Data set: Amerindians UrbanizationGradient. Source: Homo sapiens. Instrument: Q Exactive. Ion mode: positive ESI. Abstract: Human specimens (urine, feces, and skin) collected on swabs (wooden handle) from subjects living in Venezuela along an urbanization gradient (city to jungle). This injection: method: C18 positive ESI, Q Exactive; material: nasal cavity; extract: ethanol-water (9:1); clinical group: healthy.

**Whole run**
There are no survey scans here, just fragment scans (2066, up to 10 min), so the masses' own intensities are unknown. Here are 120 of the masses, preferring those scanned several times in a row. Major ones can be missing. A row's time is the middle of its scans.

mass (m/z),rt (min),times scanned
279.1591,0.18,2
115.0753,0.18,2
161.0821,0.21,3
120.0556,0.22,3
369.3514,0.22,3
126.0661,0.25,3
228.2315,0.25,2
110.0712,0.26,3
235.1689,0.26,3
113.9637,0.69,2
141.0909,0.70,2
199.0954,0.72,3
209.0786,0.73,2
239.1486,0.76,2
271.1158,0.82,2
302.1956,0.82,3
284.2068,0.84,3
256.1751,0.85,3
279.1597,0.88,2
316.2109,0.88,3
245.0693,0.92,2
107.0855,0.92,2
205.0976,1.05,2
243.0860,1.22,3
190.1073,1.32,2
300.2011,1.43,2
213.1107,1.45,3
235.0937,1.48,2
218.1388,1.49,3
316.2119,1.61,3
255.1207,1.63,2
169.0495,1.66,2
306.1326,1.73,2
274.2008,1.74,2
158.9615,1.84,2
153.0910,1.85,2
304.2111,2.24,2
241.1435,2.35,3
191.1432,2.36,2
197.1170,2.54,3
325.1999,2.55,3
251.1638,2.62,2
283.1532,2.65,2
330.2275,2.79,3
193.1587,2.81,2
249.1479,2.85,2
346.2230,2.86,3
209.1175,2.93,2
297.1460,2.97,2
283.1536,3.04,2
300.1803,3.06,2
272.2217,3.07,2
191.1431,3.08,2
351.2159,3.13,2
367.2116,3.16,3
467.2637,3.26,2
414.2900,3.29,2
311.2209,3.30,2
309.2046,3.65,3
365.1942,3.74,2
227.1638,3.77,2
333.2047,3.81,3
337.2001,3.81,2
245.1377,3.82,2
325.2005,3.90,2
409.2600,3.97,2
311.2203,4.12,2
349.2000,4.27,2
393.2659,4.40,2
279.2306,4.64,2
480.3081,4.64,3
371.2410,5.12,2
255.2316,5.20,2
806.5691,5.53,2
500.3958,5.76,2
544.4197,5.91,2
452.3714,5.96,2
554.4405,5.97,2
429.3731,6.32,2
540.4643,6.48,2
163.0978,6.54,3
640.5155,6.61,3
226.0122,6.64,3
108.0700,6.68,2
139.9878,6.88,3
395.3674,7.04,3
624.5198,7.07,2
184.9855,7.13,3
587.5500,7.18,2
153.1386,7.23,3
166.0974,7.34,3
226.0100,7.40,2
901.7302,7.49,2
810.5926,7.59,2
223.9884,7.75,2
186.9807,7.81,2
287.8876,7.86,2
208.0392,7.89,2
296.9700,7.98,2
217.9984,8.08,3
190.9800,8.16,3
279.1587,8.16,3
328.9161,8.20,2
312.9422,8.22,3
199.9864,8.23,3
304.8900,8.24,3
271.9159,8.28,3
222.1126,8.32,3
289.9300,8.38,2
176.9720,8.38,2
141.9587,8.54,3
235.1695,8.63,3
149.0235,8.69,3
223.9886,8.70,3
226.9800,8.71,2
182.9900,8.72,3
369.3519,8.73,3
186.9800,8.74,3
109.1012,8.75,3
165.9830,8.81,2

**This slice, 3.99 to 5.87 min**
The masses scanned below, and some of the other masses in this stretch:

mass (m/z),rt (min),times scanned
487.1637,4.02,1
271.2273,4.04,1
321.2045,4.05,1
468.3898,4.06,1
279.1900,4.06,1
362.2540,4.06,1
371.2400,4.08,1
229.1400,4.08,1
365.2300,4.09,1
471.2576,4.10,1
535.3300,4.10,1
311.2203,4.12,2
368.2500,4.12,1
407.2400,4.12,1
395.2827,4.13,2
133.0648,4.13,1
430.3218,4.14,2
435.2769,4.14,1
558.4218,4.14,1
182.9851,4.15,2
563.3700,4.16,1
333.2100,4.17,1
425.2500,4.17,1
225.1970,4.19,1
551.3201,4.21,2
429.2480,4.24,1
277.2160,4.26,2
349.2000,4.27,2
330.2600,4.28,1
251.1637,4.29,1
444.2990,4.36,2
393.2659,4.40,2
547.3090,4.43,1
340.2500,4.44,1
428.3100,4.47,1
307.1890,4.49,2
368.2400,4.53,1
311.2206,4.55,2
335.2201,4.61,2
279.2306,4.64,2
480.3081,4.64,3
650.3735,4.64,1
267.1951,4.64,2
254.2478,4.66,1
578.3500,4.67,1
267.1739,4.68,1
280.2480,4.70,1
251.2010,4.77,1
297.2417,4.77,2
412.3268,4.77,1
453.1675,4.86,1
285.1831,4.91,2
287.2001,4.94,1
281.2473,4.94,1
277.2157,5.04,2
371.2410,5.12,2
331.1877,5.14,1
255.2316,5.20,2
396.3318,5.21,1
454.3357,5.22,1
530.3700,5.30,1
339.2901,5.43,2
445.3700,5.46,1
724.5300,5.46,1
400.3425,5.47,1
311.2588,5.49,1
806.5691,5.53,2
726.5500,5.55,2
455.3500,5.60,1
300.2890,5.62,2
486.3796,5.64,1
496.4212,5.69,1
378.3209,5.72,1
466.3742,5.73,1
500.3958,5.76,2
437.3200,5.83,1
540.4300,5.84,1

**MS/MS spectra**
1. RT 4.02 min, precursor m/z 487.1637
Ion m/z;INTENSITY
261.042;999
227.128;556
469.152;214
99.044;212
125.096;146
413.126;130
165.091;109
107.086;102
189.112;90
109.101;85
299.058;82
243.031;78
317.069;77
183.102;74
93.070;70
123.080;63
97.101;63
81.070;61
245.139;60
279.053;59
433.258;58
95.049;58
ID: Neutral losses: H2O to 469.152. Tentative formulas, best first: C22H31O10S+ 0.72. Under C22H31O10S+: fragments: 469.152 C22H29O9S+, 413.126 C19H25O8S+, 317.069 C13H17O7S+, 299.058 C13H15O6S+, 279.053 C10H15O7S+, 261.042 C10H13O6S+, 245.139 C12H21O5+, 243.031 C10H11O5S+, 227.128 C12H19O4+, 189.112 C9H17O4+, 183.102 C10H15O3+, 165.091 C10H13O2+, 109.101 C8H13+, 107.086 C8H11+, 99.044 C5H7O2+, 97.101 C7H13+, 95.049 C6H7O+, 93.070 C7H9+, 81.070 C6H9+.

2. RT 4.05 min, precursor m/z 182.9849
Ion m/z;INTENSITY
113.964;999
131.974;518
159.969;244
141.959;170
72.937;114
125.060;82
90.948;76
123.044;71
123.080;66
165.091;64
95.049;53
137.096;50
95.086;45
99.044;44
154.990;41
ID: Likely iron adduct ion: FeC5H7N2O2+. A better scan would help confirm this.

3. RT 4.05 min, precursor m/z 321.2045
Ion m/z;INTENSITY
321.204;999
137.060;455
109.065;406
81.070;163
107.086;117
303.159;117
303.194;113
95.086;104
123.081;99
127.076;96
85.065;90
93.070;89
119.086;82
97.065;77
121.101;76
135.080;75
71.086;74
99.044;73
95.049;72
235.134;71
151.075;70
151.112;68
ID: Likely formula C19H28O4 ([M+H]+, ion C19H29O4+).
Fragment ions:
  m/z 71.086 C5H11+
  m/z 81.070 C6H9+
  m/z 85.065 C5H9O+
  m/z 93.070 C7H9+
  m/z 95.049 C6H7O+
  m/z 95.086 C7H11+
  m/z 97.065 C6H9O+
  m/z 99.044 C5H7O2+
  m/z 107.086 C8H11+
  m/z 109.065 C7H9O+
  m/z 119.086 C9H11+
  m/z 127.076 C7H11O2+ loss of C12H18O2
  m/z 135.080 C9H11O+ loss of C10H18O3
  m/z 137.060 C8H9O2+ loss of C11H20O2
  m/z 151.075 C9H11O2+ loss of C10H18O2
  m/z 151.112 C10H15O+ loss of C9H14O3
  m/z 235.134 C14H19O3+ loss of C5H10O
  m/z 303.194 C19H27O3+ loss of H2O
  m/z 321.204 C19H29O4+ precursor

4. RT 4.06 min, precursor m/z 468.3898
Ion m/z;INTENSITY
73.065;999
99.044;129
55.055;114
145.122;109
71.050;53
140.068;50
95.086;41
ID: Best ion formula, uncertain: C24H54NO7+.
Fragment ions:
  m/z 55.055 C4H7+
  m/z 71.050 C4H7O+
  m/z 73.065 C4H9O+
  m/z 95.086 C7H11+
  m/z 99.044 C5H7O2+
  m/z 145.122 C8H17O2+
Chance of each structure for C24H50O7 [M+NH4]+:
  49% OCCCCOCCCCOCCCCOCCCCOCCCCOCCCCO
  51% something else

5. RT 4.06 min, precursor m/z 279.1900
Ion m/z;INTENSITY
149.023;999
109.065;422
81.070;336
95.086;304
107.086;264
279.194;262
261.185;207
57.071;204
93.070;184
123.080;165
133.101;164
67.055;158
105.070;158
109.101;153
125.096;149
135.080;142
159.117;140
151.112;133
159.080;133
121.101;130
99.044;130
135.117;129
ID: Low-mass fragments fit 159.117 C12H15+, 135.117 C10H15+, 109.101 C8H13+, 107.086 C8H11+, 105.070 C8H9+, 95.086 C7H11+, 93.070 C7H9+, 81.070 C6H9+, 67.055 C5H7+, 57.071 C4H9+.

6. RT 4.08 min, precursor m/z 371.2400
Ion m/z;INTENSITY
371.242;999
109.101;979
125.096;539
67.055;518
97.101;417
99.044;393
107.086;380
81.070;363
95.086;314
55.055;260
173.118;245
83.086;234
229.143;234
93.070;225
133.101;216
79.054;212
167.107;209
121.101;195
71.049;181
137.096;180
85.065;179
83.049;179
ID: Best ion formula, uncertain: C20H35O6+. Another ion of the same compound would help confirm this.
Fragment ions:
  m/z 55.055 C4H7+
  m/z 67.055 C5H7+
  m/z 71.049 C4H7O+
  m/z 79.054 C6H7+
  m/z 81.070 C6H9+
  m/z 83.049 C5H7O+
  m/z 83.086 C6H11+
  m/z 85.065 C5H9O+
  m/z 93.070 C7H9+
  m/z 95.086 C7H11+
  m/z 97.101 C7H13+
  m/z 99.044 C5H7O2+
  m/z 107.086 C8H11+
  m/z 109.101 C8H13+
  m/z 137.096 C9H13O+
  m/z 167.107 C10H15O2+
  m/z 173.118 C9H17O3+ loss of C11H18O3
  m/z 229.143 C12H21O4+ loss of C8H14O2
  m/z 371.242 C20H35O6+ precursor

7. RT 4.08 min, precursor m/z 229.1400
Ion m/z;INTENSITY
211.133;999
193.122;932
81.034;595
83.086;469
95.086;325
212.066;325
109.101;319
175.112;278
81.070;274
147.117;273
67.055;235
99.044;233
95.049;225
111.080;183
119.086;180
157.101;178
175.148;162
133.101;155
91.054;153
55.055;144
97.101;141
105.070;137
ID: Not annotated.

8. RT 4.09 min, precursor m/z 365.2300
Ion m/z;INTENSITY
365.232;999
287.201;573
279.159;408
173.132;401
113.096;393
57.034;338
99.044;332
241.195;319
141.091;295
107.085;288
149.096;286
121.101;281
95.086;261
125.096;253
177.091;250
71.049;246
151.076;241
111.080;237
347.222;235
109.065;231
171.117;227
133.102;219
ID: Best ion formula, uncertain: C21H33O5+. A better scan would help confirm this.
Fragment ions:
  m/z 57.034 C3H5O+
  m/z 71.049 C4H7O+
  m/z 95.086 C7H11+
  m/z 99.044 C5H7O2+
  m/z 107.085 C8H11+
  m/z 109.065 C7H9O+
  m/z 111.080 C7H11O+
  m/z 113.096 C7H13O+
  m/z 141.091 C8H13O2+
  m/z 149.096 C10H13O+
  m/z 151.076 C9H11O2+
  m/z 171.117 C13H15+ loss of C8H18O5
  m/z 173.132 C13H17+ loss of C8H16O5
  m/z 177.091 C11H13O2+ loss of C10H20O3
  m/z 241.195 C18H25+ loss of C3H8O5
  m/z 279.159 C16H23O4+ loss of C5H10O
  m/z 287.201 C19H27O2+ loss of C2H6O3
  m/z 347.222 C21H31O4+ loss of H2O
  m/z 365.232 C21H33O5+ precursor
Chance of each structure for C21H32O5 [M+H]+:
  15% CC(C)=CCC(O)C1(O)C(O)=C(C(=O)CC(C)C)C(=O)C1CC=C(C)C
  8% CCC(C)C(=O)C1=C(O)C(O)(C(O)CC=C(C)C)C(CC=C(C)C)C1=O
  3% CC(C)=CCC1=C(O)C(O)(CCC(C)C)C(=O)C(C(=O)CC(C)C)=C1O
  74% something else

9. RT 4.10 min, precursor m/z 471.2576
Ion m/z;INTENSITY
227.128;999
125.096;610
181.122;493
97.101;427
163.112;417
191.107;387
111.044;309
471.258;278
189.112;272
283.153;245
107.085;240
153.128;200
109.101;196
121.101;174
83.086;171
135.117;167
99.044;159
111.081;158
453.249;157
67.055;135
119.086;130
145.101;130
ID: Best ion formula, uncertain: C24H39O9+.
Fragment ions:
  m/z 67.055 C5H7+
  m/z 83.086 C6H11+
  m/z 97.101 C7H13+
  m/z 99.044 C5H7O2+
  m/z 107.085 C8H11+
  m/z 109.101 C8H13+
  m/z 111.044 C6H7O2+
  m/z 111.081 C7H11O+
  m/z 119.086 C9H11+
  m/z 135.117 C10H15+
  m/z 145.101 C11H13+
  m/z 153.128 C10H17O+
  m/z 163.112 C11H15O+
  m/z 181.122 C11H17O2+
  m/z 189.112 C9H17O4+
  m/z 191.107 C12H15O2+
  m/z 227.128 C12H19O4+
  m/z 283.153 C15H23O5+ loss of C9H16O4
  m/z 453.249 C24H37O8+ loss of H2O
  m/z 471.258 C24H39O9+ precursor

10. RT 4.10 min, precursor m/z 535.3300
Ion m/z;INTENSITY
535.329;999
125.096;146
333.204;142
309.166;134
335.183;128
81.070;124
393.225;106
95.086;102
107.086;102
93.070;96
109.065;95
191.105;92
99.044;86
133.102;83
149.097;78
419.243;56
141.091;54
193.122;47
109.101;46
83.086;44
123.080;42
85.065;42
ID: Low-mass fragments fit 109.101 C8H13+, 107.086 C8H11+, 95.086 C7H11+, 93.070 C7H9+, 83.086 C6H11+, 81.070 C6H9+.

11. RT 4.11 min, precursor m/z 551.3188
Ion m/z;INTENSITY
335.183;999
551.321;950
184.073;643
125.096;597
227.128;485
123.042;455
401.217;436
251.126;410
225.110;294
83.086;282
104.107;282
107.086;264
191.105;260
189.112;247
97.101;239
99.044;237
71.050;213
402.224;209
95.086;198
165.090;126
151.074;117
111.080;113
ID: Low-mass fragments fit 107.086 C8H11+, 104.107 C5H14NO+, 97.101 C7H13+, 95.086 C7H11+, 83.086 C6H11+, 71.050 C4H7O+. Often a marker: 104.107 (choline); isomers are possible.

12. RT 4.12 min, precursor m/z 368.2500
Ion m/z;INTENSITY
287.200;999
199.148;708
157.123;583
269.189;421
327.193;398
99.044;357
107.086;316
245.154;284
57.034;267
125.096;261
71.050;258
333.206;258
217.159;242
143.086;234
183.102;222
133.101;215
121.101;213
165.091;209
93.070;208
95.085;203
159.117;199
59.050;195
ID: Low-mass fragments fit 159.117 C12H15+, 143.086 C11H11+, 107.086 C8H11+, 95.085 C7H11+, 93.070 C7H9+, 59.050 C3H7O+, 57.034 C3H5O+.

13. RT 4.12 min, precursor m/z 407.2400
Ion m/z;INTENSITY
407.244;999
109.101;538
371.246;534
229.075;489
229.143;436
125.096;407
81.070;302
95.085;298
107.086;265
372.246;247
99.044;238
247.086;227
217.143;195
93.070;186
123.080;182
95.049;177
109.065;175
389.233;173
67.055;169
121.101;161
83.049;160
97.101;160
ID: Low-mass fragments fit 109.101 C8H13+, 107.086 C8H11+, 97.101 C7H13+, 95.085 C7H11+, 93.070 C7H9+, 81.070 C6H9+, 67.055 C5H7+.

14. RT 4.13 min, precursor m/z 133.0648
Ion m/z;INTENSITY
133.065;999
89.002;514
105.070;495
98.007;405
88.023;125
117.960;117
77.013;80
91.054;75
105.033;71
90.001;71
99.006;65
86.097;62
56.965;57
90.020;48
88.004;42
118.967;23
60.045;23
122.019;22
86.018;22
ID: Neutral losses: CO to 105.070, C2H4 to 105.033, C2H2O to 91.054. Low-mass fragments fit 105.070 C8H9+, 91.054 C7H7+, 86.097 C5H12N+.

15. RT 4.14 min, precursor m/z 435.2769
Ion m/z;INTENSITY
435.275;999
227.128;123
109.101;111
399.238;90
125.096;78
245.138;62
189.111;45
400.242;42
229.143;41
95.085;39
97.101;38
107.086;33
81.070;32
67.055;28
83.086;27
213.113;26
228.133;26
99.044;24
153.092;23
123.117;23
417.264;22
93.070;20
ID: Low-mass fragments fit 123.117 C9H15+, 109.101 C8H13+, 107.086 C8H11+, 97.101 C7H13+, 95.085 C7H11+, 93.070 C7H9+, 83.086 C6H11+, 81.070 C6H9+, 67.055 C5H7+.

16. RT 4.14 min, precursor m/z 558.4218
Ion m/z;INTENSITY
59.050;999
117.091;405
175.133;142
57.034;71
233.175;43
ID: Likely PPG (9), CC(O)COC(C)COC(C)COC(C)COC(C)COC(C)COC(C)COC(C)COC(C)CO (C27H56O10, [M+NH4]+).
Fragment ions:
  m/z 57.034 C3H5O+
  m/z 59.050 C3H7O+
  m/z 117.091 C6H13O2+
  m/z 175.133 C9H19O3+
  m/z 233.175 C12H25O4+
Chance of each structure for C27H56O10 [M+NH4]+:
  90% PPG (9), CC(O)COC(C)COC(C)COC(C)COC(C)COC(C)COC(C)COC(C)COC(C)CO
  10% something else

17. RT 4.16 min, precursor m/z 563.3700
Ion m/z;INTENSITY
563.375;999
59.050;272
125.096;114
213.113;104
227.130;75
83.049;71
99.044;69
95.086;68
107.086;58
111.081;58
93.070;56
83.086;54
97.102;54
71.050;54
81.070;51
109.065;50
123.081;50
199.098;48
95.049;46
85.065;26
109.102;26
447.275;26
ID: Low-mass fragments fit 111.081 C7H11O+, 109.102 C8H13+, 107.086 C8H11+, 97.102 C7H13+, 95.086 C7H11+, 93.070 C7H9+, 83.086 C6H11+, 81.070 C6H9+, 71.050 C4H7O+, 59.050 C3H7O+. Tentative formulas, best first: C31H51N2O7+ 0.15; C36H51O5+ 0.10.

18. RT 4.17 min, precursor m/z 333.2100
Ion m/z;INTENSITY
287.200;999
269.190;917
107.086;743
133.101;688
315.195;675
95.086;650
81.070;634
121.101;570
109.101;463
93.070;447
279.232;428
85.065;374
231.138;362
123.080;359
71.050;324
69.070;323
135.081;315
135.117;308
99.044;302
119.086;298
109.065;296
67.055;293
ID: Low-mass fragments fit 135.117 C10H15+, 119.086 C9H11+, 109.101 C8H13+, 107.086 C8H11+, 95.086 C7H11+, 93.070 C7H9+, 81.070 C6H9+, 69.070 C5H9+, 67.055 C5H7+.

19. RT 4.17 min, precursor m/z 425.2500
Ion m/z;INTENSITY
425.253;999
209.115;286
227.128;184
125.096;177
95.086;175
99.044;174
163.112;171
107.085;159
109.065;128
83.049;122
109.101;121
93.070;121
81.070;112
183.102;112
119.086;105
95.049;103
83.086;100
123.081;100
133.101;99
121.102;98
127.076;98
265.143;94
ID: Likely formula C21H38O7 ([M+Na]+, ion C21H38NaO7+). A better scan would help confirm this.
Fragment ions:
  m/z 81.070 C6H9+
  m/z 83.049 C5H7O+
  m/z 83.086 C6H11+
  m/z 93.070 C7H9+
  m/z 95.049 C6H7O+
  m/z 95.086 C7H11+
  m/z 99.044 C5H7O2+
  m/z 107.085 C8H11+
  m/z 109.065 C7H9O+
  m/z 109.101 C8H13+
  m/z 119.086 C9H11+
  m/z 127.076 C7H11O2+
  m/z 163.112 C11H15O+
  m/z 183.102 C10H15O3+
  m/z 209.115 C10H18NaO3+
  m/z 227.128 C12H19O4+ loss of C9H19NaO3
  m/z 425.253 C21H38NaO7+ precursor

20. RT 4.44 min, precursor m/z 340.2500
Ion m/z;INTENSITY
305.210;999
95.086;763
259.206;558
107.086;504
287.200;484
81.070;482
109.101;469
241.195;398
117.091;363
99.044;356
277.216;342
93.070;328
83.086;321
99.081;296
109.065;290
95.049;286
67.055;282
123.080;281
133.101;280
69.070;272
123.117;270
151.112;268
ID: Best ion formula, uncertain: C19H34NO4+.
Fragment ions:
  m/z 67.055 C5H7+
  m/z 69.070 C5H9+
  m/z 81.070 C6H9+
  m/z 83.086 C6H11+
  m/z 93.070 C7H9+
  m/z 95.049 C6H7O+
  m/z 95.086 C7H11+
  m/z 99.044 C5H7O2+
  m/z 99.081 C6H11O+
  m/z 107.086 C8H11+
  m/z 109.065 C7H9O+
  m/z 109.101 C8H13+
  m/z 117.091 C6H13O2+
  m/z 123.117 C9H15+
  m/z 151.112 C10H15O+ loss of C9H19NO3
  m/z 241.195 C18H25+
  m/z 259.206 C18H27O+
  m/z 277.216 C18H29O2+ loss of CH5NO2
  m/z 287.200 C19H27O2+ loss of 2 H2O + NH3
  m/z 305.210 C19H29O3+ loss of H2O + NH3

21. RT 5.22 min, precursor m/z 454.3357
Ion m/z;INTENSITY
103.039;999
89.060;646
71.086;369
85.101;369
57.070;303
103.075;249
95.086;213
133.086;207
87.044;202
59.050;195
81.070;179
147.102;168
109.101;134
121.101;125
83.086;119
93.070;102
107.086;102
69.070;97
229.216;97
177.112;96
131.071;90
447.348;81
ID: Likely formula C22H44O8 ([M+NH4]+, ion C22H48NO8+).
Fragment ions:
  m/z 57.070 C4H9+
  m/z 59.050 C3H7O+
  m/z 69.070 C5H9+
  m/z 71.086 C5H11+
  m/z 81.070 C6H9+
  m/z 83.086 C6H11+
  m/z 85.101 C6H13+
  m/z 87.044 C4H7O2+
  m/z 89.060 C4H9O2+
  m/z 93.070 C7H9+
  m/z 95.086 C7H11+
  m/z 103.039 C4H7O3+
  m/z 103.075 C5H11O2+
  m/z 107.086 C8H11+
  m/z 109.101 C8H13+
  m/z 131.071 C6H11O3+
  m/z 147.102 C7H15O3+
  m/z 177.112 C8H17O4+
  m/z 229.216 C14H29O2+
Chance of each structure for C22H44O8 [M+NH4]+:
  24% CCCCCCCCCCOCCOCCOCCOCCOCCOCC(=O)O
  76% something else

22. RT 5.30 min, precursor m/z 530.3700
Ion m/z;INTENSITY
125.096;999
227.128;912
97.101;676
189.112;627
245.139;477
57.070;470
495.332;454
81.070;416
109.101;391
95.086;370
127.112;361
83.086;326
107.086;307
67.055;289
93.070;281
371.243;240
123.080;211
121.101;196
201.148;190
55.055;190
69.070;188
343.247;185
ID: Composition C28H52NO8+; not identified further. Another ion of the same compound would help confirm this.
Fragment ions:
  m/z 55.055 C4H7+
  m/z 57.070 C4H9+
  m/z 67.055 C5H7+
  m/z 69.070 C5H9+
  m/z 81.070 C6H9+
  m/z 83.086 C6H11+
  m/z 93.070 C7H9+
  m/z 95.086 C7H11+
  m/z 97.101 C7H13+
  m/z 107.086 C8H11+
  m/z 109.101 C8H13+
  m/z 127.112 C8H15O+
  m/z 189.112 C9H17O4+
  m/z 201.148 C11H21O3+
  m/z 227.128 C12H19O4+
  m/z 245.139 C12H21O5+
  m/z 343.247 C19H35O5+ loss of C9H17NO3
  m/z 371.243 C20H35O6+ loss of C8H17NO2
  m/z 495.332 C28H47O7+ loss of H2O + NH3

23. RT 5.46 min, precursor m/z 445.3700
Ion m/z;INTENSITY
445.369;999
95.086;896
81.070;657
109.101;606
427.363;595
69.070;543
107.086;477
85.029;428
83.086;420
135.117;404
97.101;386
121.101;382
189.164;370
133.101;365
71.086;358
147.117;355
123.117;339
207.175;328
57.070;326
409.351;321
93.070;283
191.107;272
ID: Level 3: related to the [M+H]+ ion of Ergosterol peroxide, CC(C)C(C)C=CC(C)C1CCC2C1(C)CCC1C23C=CC2(CC(O)CCC12C)OO3, with +CH4 (+16.0313 Da). That gives C29H48O3 ([M+H]+). Treat the relationship as a lead only.
Fragment ions:
  m/z 57.070 C4H9+
  m/z 69.070 C5H9+
  m/z 71.086 C5H11+
  m/z 81.070 C6H9+
  m/z 83.086 C6H11+
  m/z 93.070 C7H9+
  m/z 95.086 C7H11+
  m/z 97.101 C7H13+
  m/z 107.086 C8H11+
  m/z 109.101 C8H13+
  m/z 123.117 C9H15+
  m/z 135.117 C10H15+
  m/z 147.117 C11H15+
  m/z 189.164 C14H21+
  m/z 191.107 C12H15O2+
  m/z 445.369 C29H49O3+ precursor

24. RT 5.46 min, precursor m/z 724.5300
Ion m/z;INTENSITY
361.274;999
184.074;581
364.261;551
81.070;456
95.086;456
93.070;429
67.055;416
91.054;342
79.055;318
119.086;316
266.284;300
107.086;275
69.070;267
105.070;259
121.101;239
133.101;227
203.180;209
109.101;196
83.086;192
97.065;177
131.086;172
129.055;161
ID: Composition C41H75NO7P+; not identified further.
Fragment ions:
  m/z 67.055 C5H7+
  m/z 69.070 C5H9+
  m/z 79.055 C6H7+
  m/z 81.070 C6H9+
  m/z 83.086 C6H11+
  m/z 91.054 C7H7+
  m/z 93.070 C7H9+
  m/z 95.086 C7H11+
  m/z 97.065 C6H9O+
  m/z 105.070 C8H9+
  m/z 107.086 C8H11+
  m/z 109.101 C8H13+
  m/z 119.086 C9H11+
  m/z 129.055 C6H9O3+
  m/z 131.086 C10H11+
  m/z 184.074 C5H15NO4P+
  m/z 203.180 C15H23+
  m/z 266.284 C18H36N+
  m/z 361.274 C23H37O3+

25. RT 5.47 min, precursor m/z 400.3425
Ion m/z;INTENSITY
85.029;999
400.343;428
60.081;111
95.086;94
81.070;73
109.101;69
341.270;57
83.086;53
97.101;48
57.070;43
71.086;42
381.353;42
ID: Level 3: CAR 16:0 | C23H45NO4 | [M+H]+. Branching and the place of the chain on the backbone are not determined.
Fragment ions:
  m/z 57.070 C4H9+
  m/z 60.081 C3H10N+
  m/z 71.086 C5H11+
  m/z 81.070 C6H9+
  m/z 83.086 C6H11+
  m/z 85.029 C4H5O2+
  m/z 95.086 C7H11+
  m/z 97.101 C7H13+
  m/z 109.101 C8H13+
  m/z 341.270 C20H37O4+ loss of C3H9N
  m/z 400.343 C23H46NO4+ precursor

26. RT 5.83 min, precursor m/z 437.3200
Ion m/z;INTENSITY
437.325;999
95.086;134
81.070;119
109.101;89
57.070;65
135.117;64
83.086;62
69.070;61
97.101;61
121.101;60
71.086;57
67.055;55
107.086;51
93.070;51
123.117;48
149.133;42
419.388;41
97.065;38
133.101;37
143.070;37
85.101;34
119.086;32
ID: Low-mass fragments fit 149.133 C11H17+, 135.117 C10H15+, 123.117 C9H15+, 119.086 C9H11+, 109.101 C8H13+, 107.086 C8H11+, 97.101 C7H13+, 95.086 C7H11+, 93.070 C7H9+, 85.101 C6H13+, 83.086 C6H11+, 81.070 C6H9+, 71.086 C5H11+, 69.070 C5H9+, 67.055 C5H7+, 57.070 C4H9+.

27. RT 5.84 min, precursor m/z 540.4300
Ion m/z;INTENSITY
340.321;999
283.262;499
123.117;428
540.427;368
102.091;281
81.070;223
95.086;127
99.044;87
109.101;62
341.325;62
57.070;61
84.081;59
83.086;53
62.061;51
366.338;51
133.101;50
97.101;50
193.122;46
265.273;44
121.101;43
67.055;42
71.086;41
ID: Likely formula C31H57NO6 ([M+H]+, ion C31H58NO6+). Likely class: Fatty Acyls.
Fragment ions:
  m/z 57.070 C4H9+
  m/z 62.061 C2H8NO+
  m/z 67.055 C5H7+
  m/z 71.086 C5H11+
  m/z 81.070 C6H9+
  m/z 83.086 C6H11+
  m/z 84.081 C5H10N+
  m/z 95.086 C7H11+
  m/z 97.101 C7H13+
  m/z 99.044 C5H7O2+
  m/z 102.091 C5H12NO+
  m/z 109.101 C8H13+
  m/z 123.117 C9H15+
  m/z 193.122 C12H17O2+
  m/z 283.262 C18H35O2+
  m/z 340.321 C21H42NO2+
  m/z 366.338 C23H44NO2+ loss of C8H14O4
  m/z 540.427 C31H58NO6+ precursor
Chance of each structure for C31H57NO6 [M+H]+:
  23% CCCCCCCCCCCCCCCC(=O)OCCN1C(C)(C)CC(OC(=O)CCC(=O)O)CC1(C)C (in silico)
  77% something else

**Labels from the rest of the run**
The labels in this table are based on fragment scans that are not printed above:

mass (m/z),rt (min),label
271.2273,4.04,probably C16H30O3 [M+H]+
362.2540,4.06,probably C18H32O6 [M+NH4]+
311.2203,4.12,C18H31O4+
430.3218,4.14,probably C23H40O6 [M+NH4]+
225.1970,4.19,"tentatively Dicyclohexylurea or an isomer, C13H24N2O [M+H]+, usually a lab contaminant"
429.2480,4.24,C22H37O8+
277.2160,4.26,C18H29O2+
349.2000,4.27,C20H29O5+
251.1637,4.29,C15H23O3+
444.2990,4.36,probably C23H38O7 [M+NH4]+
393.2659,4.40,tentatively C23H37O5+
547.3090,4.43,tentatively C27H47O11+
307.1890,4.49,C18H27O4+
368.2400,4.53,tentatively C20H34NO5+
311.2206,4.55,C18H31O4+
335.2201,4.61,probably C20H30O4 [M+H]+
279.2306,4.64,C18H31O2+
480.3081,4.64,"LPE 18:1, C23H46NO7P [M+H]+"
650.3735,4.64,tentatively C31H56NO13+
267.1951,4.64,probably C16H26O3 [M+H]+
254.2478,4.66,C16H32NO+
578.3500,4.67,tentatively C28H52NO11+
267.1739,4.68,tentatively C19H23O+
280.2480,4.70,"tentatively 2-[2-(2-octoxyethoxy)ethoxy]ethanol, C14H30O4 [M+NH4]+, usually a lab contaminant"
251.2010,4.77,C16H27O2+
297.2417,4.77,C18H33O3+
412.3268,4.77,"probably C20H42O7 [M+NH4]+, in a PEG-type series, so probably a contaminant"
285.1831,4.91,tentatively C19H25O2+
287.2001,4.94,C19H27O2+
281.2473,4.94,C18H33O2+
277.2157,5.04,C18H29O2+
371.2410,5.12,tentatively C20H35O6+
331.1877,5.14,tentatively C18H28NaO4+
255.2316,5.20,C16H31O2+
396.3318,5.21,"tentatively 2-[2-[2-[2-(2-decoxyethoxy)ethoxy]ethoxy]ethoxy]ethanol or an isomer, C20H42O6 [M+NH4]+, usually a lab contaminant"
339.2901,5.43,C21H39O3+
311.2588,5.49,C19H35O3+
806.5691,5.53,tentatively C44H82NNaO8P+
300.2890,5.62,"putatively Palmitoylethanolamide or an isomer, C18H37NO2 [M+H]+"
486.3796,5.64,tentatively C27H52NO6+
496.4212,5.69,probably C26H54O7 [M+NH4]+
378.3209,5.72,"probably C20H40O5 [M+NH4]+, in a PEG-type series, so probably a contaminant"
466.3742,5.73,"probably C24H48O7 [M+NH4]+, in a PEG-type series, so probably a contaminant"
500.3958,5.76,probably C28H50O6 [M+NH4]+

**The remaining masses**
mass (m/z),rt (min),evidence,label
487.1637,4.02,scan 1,unlabelled
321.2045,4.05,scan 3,probably C19H28O4 [M+H]+
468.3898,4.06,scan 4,tentatively C24H54NO7+
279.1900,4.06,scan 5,unlabelled
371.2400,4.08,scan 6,tentatively C20H35O6+
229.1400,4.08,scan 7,unlabelled
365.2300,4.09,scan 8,tentatively C21H33O5+
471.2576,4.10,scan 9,tentatively C24H39O9+
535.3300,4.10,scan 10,unlabelled
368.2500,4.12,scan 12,unlabelled
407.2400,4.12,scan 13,unlabelled
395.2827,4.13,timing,probably [M+H-H2O]+ of the molecule that gives 430.3218 (C23H40O6)
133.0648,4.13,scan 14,unlabelled
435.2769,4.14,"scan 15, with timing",probably [M+Na]+ of the molecule that gives 430.3218 (C23H40O6)
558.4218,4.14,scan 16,"likely PPG (9), C27H56O10 [M+NH4]+, usually a lab contaminant"
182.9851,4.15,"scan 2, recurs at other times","probably an iron adduct ion (perhaps background, or a peak's tail)"
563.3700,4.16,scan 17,unlabelled
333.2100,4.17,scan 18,unlabelled
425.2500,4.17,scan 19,probably C21H38O7 [M+Na]+
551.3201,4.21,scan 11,unlabelled
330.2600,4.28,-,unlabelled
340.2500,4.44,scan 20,tentatively C19H34NO4+
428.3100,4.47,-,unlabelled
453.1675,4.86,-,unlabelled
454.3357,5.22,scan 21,probably C22H44O8 [M+NH4]+
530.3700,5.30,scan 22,probably C28H52NO8+
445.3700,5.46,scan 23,probably C29H48O3 [M+H]+
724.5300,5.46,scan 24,C41H75NO7P+
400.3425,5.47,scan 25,"CAR 16:0, C23H45NO4 [M+H]+"
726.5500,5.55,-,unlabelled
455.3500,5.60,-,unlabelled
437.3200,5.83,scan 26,unlabelled
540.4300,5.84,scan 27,probably C31H57NO6 [M+H]+

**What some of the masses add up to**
- At 4.14 min, 3 masses probably come from one molecule, C23H40O6: 430.3218 [M+NH4]+, 435.2769 [M+Na]+ and 395.2827 [M+H-H2O]+.